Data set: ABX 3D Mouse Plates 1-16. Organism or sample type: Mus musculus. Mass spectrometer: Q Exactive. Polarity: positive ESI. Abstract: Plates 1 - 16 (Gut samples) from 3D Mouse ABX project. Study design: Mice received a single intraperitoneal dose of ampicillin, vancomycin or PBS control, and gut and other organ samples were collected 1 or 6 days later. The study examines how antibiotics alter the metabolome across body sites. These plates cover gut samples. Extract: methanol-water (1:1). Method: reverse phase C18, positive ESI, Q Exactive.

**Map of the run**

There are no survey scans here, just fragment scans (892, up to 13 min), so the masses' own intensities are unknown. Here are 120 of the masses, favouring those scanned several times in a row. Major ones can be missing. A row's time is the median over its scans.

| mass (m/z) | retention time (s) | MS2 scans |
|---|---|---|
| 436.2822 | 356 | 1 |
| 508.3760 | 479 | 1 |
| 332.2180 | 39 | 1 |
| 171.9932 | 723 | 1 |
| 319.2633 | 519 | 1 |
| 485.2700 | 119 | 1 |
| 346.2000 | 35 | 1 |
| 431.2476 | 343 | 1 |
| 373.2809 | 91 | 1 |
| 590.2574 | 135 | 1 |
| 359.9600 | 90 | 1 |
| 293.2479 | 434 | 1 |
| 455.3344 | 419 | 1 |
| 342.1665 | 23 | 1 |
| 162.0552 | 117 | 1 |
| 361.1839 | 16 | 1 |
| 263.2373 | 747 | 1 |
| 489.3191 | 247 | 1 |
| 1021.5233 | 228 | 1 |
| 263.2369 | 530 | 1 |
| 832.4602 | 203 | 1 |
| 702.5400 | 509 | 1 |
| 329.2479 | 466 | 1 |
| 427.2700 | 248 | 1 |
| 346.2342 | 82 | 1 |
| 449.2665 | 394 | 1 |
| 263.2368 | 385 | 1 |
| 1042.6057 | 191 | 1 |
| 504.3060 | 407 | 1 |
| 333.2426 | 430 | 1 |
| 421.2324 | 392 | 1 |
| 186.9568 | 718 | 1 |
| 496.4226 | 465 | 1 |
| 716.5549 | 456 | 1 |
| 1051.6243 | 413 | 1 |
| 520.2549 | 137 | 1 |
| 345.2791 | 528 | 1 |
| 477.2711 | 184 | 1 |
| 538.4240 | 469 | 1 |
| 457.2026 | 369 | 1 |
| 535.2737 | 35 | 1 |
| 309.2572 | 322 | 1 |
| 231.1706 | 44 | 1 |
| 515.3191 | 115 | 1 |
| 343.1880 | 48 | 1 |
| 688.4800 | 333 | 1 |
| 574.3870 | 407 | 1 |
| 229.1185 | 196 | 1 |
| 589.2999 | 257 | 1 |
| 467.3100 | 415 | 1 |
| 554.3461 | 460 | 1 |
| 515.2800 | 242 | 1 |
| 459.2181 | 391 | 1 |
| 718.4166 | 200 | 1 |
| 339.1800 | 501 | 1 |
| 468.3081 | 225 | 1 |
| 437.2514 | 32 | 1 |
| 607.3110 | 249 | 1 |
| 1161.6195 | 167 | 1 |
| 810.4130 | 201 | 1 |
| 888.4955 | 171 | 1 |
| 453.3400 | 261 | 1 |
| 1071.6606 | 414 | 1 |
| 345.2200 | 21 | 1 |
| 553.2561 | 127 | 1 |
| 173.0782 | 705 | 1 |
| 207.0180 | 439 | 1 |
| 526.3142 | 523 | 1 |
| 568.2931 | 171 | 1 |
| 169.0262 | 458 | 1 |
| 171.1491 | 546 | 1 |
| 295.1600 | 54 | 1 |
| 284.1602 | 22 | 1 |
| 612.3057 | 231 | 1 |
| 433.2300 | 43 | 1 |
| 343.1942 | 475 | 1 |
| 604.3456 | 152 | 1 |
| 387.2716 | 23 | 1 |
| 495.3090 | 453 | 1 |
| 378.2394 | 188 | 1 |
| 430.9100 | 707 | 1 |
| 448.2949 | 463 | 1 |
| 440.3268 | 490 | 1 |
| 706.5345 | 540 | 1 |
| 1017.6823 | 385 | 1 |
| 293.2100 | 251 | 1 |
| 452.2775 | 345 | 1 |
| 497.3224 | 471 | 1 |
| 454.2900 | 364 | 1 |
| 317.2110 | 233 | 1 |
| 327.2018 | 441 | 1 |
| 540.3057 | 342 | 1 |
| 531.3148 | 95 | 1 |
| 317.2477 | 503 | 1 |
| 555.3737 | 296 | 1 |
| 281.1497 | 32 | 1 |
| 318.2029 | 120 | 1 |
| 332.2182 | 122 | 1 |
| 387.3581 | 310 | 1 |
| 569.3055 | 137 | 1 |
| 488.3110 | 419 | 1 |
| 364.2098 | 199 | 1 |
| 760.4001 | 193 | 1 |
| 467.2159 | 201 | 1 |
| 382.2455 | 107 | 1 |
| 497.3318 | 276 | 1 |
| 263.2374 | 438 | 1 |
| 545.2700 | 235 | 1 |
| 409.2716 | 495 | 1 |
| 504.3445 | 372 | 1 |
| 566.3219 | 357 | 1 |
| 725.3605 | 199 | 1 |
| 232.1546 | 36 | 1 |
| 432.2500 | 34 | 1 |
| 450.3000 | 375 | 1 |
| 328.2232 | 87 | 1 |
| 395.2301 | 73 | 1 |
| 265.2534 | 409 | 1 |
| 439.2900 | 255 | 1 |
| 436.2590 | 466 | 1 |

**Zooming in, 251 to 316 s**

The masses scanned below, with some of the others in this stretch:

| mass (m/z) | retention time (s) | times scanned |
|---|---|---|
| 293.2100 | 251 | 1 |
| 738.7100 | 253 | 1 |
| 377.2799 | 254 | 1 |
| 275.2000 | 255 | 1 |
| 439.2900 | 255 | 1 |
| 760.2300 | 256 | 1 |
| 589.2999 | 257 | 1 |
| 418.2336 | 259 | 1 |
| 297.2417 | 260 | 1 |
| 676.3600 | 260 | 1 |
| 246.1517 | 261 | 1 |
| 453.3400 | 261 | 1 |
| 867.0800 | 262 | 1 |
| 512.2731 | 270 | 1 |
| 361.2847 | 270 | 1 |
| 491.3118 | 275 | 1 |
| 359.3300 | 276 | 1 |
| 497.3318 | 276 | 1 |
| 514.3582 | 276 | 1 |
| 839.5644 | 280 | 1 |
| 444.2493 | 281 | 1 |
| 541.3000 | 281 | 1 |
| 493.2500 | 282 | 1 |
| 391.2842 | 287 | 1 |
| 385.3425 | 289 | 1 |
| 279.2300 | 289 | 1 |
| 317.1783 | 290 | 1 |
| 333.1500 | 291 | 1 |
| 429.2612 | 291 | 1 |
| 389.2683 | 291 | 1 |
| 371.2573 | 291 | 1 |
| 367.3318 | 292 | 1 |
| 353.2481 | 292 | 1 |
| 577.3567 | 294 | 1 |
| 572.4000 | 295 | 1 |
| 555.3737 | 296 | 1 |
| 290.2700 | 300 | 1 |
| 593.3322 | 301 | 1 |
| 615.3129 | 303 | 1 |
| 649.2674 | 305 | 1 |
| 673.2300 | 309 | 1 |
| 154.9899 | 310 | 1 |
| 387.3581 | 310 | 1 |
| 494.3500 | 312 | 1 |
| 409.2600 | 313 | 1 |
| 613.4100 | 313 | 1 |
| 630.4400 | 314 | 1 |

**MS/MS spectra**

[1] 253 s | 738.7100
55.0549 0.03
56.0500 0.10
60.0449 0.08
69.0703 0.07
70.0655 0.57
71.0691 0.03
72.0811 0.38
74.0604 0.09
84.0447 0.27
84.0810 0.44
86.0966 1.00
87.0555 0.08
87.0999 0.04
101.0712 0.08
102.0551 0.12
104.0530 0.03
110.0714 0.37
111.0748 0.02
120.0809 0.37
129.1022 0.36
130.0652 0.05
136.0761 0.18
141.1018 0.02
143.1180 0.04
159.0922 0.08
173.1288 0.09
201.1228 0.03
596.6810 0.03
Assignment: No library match. Formula candidates: C50H92NO2+, score 0.27. By mass alone: 120.0809 C8H10N+, 86.0966 C5H12N+, 84.0810 C5H10N+, 72.0811 C4H10N+, 70.0655 C4H8N+. Often a marker: 120.0809 (phenylalanine immonium), 86.0966 (leucine or isoleucine immonium), 84.0810 (lysine or pipecolate immonium); isomers are possible.

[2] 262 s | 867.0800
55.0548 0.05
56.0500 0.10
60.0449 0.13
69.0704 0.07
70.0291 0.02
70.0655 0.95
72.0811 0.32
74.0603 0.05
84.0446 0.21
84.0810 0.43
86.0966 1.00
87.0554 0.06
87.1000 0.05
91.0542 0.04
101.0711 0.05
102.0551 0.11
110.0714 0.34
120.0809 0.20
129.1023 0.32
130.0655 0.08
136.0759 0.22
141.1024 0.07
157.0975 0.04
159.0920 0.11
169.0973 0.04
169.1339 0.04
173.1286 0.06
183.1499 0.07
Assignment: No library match. Formula: undetermined. By mass alone: 129.1023 C6H13N2O+, 110.0714 C5H8N3+, 86.0966 C5H12N+, 84.0810 C5H10N+, 70.0655 C4H8N+. Often a marker: 110.0714 (histidine immonium), 86.0966 (leucine or isoleucine immonium), 84.0810 (lysine or pipecolate immonium); isomers are possible.

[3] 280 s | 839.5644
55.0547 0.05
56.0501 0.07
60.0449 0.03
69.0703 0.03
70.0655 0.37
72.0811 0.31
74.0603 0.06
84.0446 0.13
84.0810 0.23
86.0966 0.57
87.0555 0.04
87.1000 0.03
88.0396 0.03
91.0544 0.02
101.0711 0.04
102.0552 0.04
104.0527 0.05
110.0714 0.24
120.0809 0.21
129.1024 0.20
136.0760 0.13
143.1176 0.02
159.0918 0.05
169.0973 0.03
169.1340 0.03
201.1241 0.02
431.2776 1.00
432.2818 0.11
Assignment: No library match. Formula: undetermined. By mass alone: 110.0714 C5H8N3+, 86.0966 C5H12N+, 84.0810 C5H10N+, 72.0811 C4H10N+, 70.0655 C4H8N+. Often a marker: 110.0714 (histidine immonium), 86.0966 (leucine or isoleucine immonium), 84.0810 (lysine or pipecolate immonium); isomers are possible.

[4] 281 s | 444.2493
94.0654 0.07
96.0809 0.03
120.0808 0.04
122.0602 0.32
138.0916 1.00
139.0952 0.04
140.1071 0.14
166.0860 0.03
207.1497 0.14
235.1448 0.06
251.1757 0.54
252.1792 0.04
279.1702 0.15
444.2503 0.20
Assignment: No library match. Formula candidates: C24H34N3O5+, score 0.84. If right, neutral C24H33N3O5, [M+H]+. By mass alone: 140.1071 C8H14NO+, 138.0916 C8H12NO+, 122.0602 C7H8NO+, 94.0654 C6H8N+.

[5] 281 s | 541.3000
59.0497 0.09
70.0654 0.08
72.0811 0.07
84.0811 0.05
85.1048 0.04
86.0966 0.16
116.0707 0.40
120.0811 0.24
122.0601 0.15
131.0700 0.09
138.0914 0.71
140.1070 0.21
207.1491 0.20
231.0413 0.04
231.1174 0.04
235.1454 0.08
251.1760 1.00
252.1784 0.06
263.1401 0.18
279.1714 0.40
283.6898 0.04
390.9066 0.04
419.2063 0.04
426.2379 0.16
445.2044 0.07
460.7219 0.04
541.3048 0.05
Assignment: Likely formula C29H40N4O6 ([M+H]+, ion C29H41N4O6+). Estimated probability 0.74.

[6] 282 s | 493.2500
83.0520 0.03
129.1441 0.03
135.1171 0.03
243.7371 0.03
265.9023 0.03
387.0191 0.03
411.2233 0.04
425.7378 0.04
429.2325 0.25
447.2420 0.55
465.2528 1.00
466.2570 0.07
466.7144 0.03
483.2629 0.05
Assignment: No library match. Formula candidates: C32H33N2O3+, score 0.46.

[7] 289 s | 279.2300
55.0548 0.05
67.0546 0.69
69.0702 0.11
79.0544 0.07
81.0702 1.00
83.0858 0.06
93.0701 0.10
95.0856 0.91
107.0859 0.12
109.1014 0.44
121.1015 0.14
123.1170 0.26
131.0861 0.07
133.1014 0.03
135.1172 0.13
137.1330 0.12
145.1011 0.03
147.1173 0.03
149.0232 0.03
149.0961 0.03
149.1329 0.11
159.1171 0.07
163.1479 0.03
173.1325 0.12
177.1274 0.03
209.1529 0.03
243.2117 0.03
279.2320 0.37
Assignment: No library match. Formula: undetermined. By mass alone: 95.0856 C7H11+, 83.0858 C6H11+, 79.0544 C6H7+, 69.0702 C5H9+, 67.0546 C5H7+.

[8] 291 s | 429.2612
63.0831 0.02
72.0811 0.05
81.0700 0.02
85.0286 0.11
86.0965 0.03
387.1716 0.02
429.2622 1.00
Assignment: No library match. Formula: undetermined. By mass alone: 86.0965 C5H12N+, 85.0286 C4H5O2+, 81.0700 C6H9+, 72.0811 C4H10N+. Often a marker: 86.0965 (leucine or isoleucine immonium); isomers are possible.

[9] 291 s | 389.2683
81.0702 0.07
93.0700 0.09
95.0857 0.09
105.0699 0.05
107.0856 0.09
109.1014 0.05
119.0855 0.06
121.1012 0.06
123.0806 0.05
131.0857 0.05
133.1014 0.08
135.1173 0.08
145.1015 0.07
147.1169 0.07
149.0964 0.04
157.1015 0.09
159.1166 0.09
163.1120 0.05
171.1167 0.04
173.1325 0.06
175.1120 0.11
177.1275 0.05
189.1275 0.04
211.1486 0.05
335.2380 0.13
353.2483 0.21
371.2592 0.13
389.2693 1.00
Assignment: Fragment formulas: 371.2592 C24H35O3+, 353.2483 C24H33O2+, 335.2380 C24H31O+, 175.1120 C12H15O+. Likely formula C24H36O4 ([M+H]+, ion C24H37O4+). Estimated probability 0.88.
Ranked candidates for C24H36O4 [M+H]+: 3beta-Hydroxy-7-oxochol-5-en-24-oic Acid, CC(CCC(=O)O)C1CCC2C3C(=O)C=C4CC(O)CCC4(C)C3CCC12C, p=25%; 3,6-Diketocholanic acid, CC(CCC(=O)O)C1CCC2C3CC(=O)C4CC(=O)CCC4(C)C3CCC12C, p=12%; CC(CCC(=O)O)C1CCC2C3CCC4CC(=O)C(=O)CC4(C)C3CCC12C, p=5%; 3beta-Hydroxy-11-oxo-5beta-chol-8-en-24-oic Acid, CC(CCC(=O)O)C1CCC2C3=C(C(=O)CC21C)C1(C)CCC(O)CC1CC3, p=4%; other, p=54%

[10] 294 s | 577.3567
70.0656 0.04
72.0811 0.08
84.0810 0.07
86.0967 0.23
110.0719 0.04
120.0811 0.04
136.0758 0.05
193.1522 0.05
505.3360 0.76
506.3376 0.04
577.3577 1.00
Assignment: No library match. Formula candidates: C28H50N4NaO7+, score 0.24. By mass alone: 136.0758 C8H10NO+, 120.0811 C8H10N+, 86.0967 C5H12N+, 84.0810 C5H10N+, 72.0811 C4H10N+. Often a marker: 86.0967 (leucine or isoleucine immonium); isomers are possible.

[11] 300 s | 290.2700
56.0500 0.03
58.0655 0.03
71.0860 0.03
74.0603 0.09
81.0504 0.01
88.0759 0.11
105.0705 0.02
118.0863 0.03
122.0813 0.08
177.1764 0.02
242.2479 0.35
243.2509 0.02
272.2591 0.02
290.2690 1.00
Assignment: Likely formula C16H35NO3 ([M+H]+, ion C16H36NO3+). Estimated probability 0.89. Class: Organonitrogen compounds.
Ranked candidates for C16H35NO3 [M+H]+: N,N-bis(2-hydroxyethyl)dodecan-1-amine oxide, CCCCCCCCCCCC[N+]([O-])(CCO)CCO, p=49%; other, p=51%

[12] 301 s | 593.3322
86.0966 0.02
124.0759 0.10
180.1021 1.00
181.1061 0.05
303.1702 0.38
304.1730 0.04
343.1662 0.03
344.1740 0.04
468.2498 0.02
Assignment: Fragment formulas: 303.1702 C17H23N2O3+, 180.1021 C10H14NO2+, 124.0759 C7H10NO+. Tentatively Urobilinogen, CCC1=C(C)C(Cc2[nH]c(Cc3[nH]c(CC4NC(=O)C(C)=C4CC)c(C)c3CCC(=O)O)c(CCC(=O)O)c2C)NC1=O (C33H44N4O6, [M+H]+). Estimated probability 0.70. Class: Tetrapyrroles and derivatives.
Ranked candidates for C33H44N4O6 [M+H]+: Urobilinogen, CCC1=C(C)C(Cc2[nH]c(Cc3[nH]c(CC4NC(=O)C(C)=C4CC)c(C)c3CCC(=O)O)c(CCC(=O)O)c2C)NC1=O, p=70%; CCC1=C(C)C(Cc2[nH]c(Cc3[nH]c(CC4NC(=O)C(CC)=C4C)c(C)c3CCC(=O)O)c(CCC(=O)O)c2C)NC1=O, p=6%; other, p=24%

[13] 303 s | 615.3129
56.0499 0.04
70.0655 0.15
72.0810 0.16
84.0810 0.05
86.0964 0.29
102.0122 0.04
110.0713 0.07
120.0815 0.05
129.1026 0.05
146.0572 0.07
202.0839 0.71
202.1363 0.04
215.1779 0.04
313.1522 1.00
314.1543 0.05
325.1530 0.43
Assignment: Elutes with scan 12, and the two masses fit one molecule, C33H44N4O6, as [M+H]+ there and [M+Na]+ here. Assigned ions: 325.1530 C17H22N2NaO3+, 202.0839 C10H13NNaO2+, 110.0713 C5H8N3+, 86.0964 C5H12N+, 72.0810 C4H10N+, 70.0655 C4H8N+. Tentatively Urobilinogen, CCC1=C(C)C(Cc2[nH]c(Cc3[nH]c(CC4NC(=O)C(C)=C4CC)c(C)c3CCC(=O)O)c(CCC(=O)O)c2C)NC1=O (C33H44N4O6, [M+Na]+). Estimated probability 0.55.
Ranked candidates for C33H44N4O6 [M+Na]+: Urobilinogen, CCC1=C(C)C(Cc2[nH]c(Cc3[nH]c(CC4NC(=O)C(C)=C4CC)c(C)c3CCC(=O)O)c(CCC(=O)O)c2C)NC1=O, p=55%; CCC1=C(C)C(Cc2[nH]c(Cc3[nH]c(CC4NC(=O)C(CC)=C4C)c(C)c3CCC(=O)O)c(CCC(=O)O)c2C)NC1=O, p=10%; other, p=35%

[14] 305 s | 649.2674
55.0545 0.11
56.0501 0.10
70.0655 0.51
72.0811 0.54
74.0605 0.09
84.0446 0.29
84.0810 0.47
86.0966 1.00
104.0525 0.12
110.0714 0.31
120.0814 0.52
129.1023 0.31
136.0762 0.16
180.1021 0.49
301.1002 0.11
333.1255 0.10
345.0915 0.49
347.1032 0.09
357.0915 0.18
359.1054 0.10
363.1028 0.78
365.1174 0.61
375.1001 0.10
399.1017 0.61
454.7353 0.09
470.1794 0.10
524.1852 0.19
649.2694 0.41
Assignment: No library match. Formula: undetermined. By mass alone: 120.0814 C8H10N+, 86.0966 C5H12N+, 84.0810 C5H10N+, 72.0811 C4H10N+, 70.0655 C4H8N+. Often a marker: 120.0814 (phenylalanine immonium), 86.0966 (leucine or isoleucine immonium), 84.0810 (lysine or pipecolate immonium); isomers are possible.

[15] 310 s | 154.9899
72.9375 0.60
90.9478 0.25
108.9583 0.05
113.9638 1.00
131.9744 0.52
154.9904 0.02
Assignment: Likely inorganic or metal-containing ion. Estimated probability 0.80.

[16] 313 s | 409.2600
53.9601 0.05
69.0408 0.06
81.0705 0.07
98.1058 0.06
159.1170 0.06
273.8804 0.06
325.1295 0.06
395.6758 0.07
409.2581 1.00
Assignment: Best ion formula, uncertain: C24H33N4O2+. This scan alone may not settle the call.

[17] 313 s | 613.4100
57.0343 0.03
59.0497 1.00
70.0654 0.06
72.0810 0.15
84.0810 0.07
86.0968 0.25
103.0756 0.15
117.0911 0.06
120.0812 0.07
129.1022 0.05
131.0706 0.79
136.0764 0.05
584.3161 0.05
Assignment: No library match. Formula: undetermined. By mass alone: 131.0706 C6H11O3+, 103.0756 C5H11O2+, 86.0968 C5H12N+, 72.0810 C4H10N+, 59.0497 C3H7O+. Often a marker: 86.0968 (leucine or isoleucine immonium); isomers are possible.

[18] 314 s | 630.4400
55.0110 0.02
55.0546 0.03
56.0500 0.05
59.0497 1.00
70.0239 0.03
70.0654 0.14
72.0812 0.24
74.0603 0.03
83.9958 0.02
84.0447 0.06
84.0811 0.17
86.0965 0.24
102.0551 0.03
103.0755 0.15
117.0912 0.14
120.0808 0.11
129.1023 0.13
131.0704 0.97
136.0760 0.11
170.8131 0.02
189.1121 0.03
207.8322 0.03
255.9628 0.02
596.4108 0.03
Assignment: Assigned ions: 131.0704 C6H11O3+, 117.0912 C6H13O2+, 103.0755 C5H11O2+, 59.0497 C3H7O+. Best ion formula, uncertain: C30H64NO12+. Estimated probability 0.57.

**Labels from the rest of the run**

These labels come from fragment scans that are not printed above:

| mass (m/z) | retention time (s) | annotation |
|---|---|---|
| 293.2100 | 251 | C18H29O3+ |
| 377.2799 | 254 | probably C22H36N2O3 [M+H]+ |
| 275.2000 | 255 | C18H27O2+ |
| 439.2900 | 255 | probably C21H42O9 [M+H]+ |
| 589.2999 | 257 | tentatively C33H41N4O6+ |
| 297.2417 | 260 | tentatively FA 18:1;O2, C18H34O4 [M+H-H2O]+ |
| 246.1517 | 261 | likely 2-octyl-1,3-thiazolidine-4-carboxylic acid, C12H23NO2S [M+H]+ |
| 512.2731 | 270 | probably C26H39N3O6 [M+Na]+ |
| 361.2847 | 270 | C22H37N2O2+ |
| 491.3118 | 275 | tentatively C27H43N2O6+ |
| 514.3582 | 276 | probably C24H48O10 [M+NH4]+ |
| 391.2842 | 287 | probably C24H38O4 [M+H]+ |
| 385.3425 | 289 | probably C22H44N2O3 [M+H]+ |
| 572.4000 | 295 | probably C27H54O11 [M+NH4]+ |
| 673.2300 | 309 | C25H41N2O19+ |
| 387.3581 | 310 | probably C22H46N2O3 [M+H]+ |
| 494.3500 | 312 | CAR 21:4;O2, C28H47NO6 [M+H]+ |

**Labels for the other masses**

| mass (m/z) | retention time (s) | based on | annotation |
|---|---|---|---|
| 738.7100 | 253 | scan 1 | unlabelled |
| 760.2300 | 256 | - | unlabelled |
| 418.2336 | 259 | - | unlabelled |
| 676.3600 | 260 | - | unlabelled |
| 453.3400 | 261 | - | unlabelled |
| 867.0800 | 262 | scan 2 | unlabelled |
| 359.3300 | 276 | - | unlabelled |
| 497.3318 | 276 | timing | probably [M+H]+ of the molecule that gives 514.3582 (C24H48O10) |
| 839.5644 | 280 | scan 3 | unlabelled |
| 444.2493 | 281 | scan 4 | unlabelled |
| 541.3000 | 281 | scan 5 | probably C29H40N4O6 [M+H]+ |
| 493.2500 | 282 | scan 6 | unlabelled |
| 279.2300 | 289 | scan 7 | unlabelled |
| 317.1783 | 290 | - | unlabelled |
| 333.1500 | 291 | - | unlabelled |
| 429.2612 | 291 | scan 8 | unlabelled |
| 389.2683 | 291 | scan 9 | probably C24H36O4 [M+H]+ |
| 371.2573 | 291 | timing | probably [M+H-H2O]+ of the molecule that gives 389.2683 (C24H36O4) |
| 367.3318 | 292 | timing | probably [M+H-H2O]+ of the molecule that gives 385.3425 (C22H44N2O3) |
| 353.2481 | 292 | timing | probably [M+H-2H2O]+ of the molecule that gives 389.2683 (C24H36O4) |
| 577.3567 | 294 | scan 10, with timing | probably [M+Na]+ of the molecule that gives 572.4000 (C27H54O11) |
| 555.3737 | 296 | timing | probably [M+H]+ of the molecule that gives 572.4000 (C27H54O11) |
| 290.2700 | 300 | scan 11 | probably C16H35NO3 [M+H]+ |
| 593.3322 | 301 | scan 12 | tentatively Urobilinogen, C33H44N4O6 [M+H]+ |
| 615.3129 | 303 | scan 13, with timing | probably [M+Na]+ of the molecule that gives 593.3322 (tentatively Urobilinogen) |
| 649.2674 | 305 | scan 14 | unlabelled |
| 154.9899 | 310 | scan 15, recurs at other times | probably an inorganic or metal-containing ion (perhaps background, or a peak's tail) |
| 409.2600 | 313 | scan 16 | tentatively C24H33N4O2+ |
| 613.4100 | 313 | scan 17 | unlabelled |
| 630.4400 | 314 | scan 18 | tentatively C30H64NO12+ |

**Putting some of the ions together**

- At 276 s, 2 masses probably come from one molecule, C24H48O10: 514.3582 [M+NH4]+ and 497.3318 [M+H]+.
- At 289 s, 2 masses probably come from one molecule, C22H44N2O3: 385.3425 [M+H]+ and 367.3318 [M+H-H2O]+.
- At 291 s, 3 masses probably come from one molecule, C24H36O4: 389.2683 [M+H]+, 371.2573 [M+H-H2O]+ and 353.2481 [M+H-2H2O]+.
- At 295 s, 3 masses probably come from one molecule, C27H54O11: 572.4000 [M+NH4]+, 555.3737 [M+H]+ and 577.3567 [M+Na]+.
- At 301 s, 2 masses probably come from one molecule, tentatively Urobilinogen (C33H44N4O6): 593.3322 [M+H]+ and 615.3129 [M+Na]+.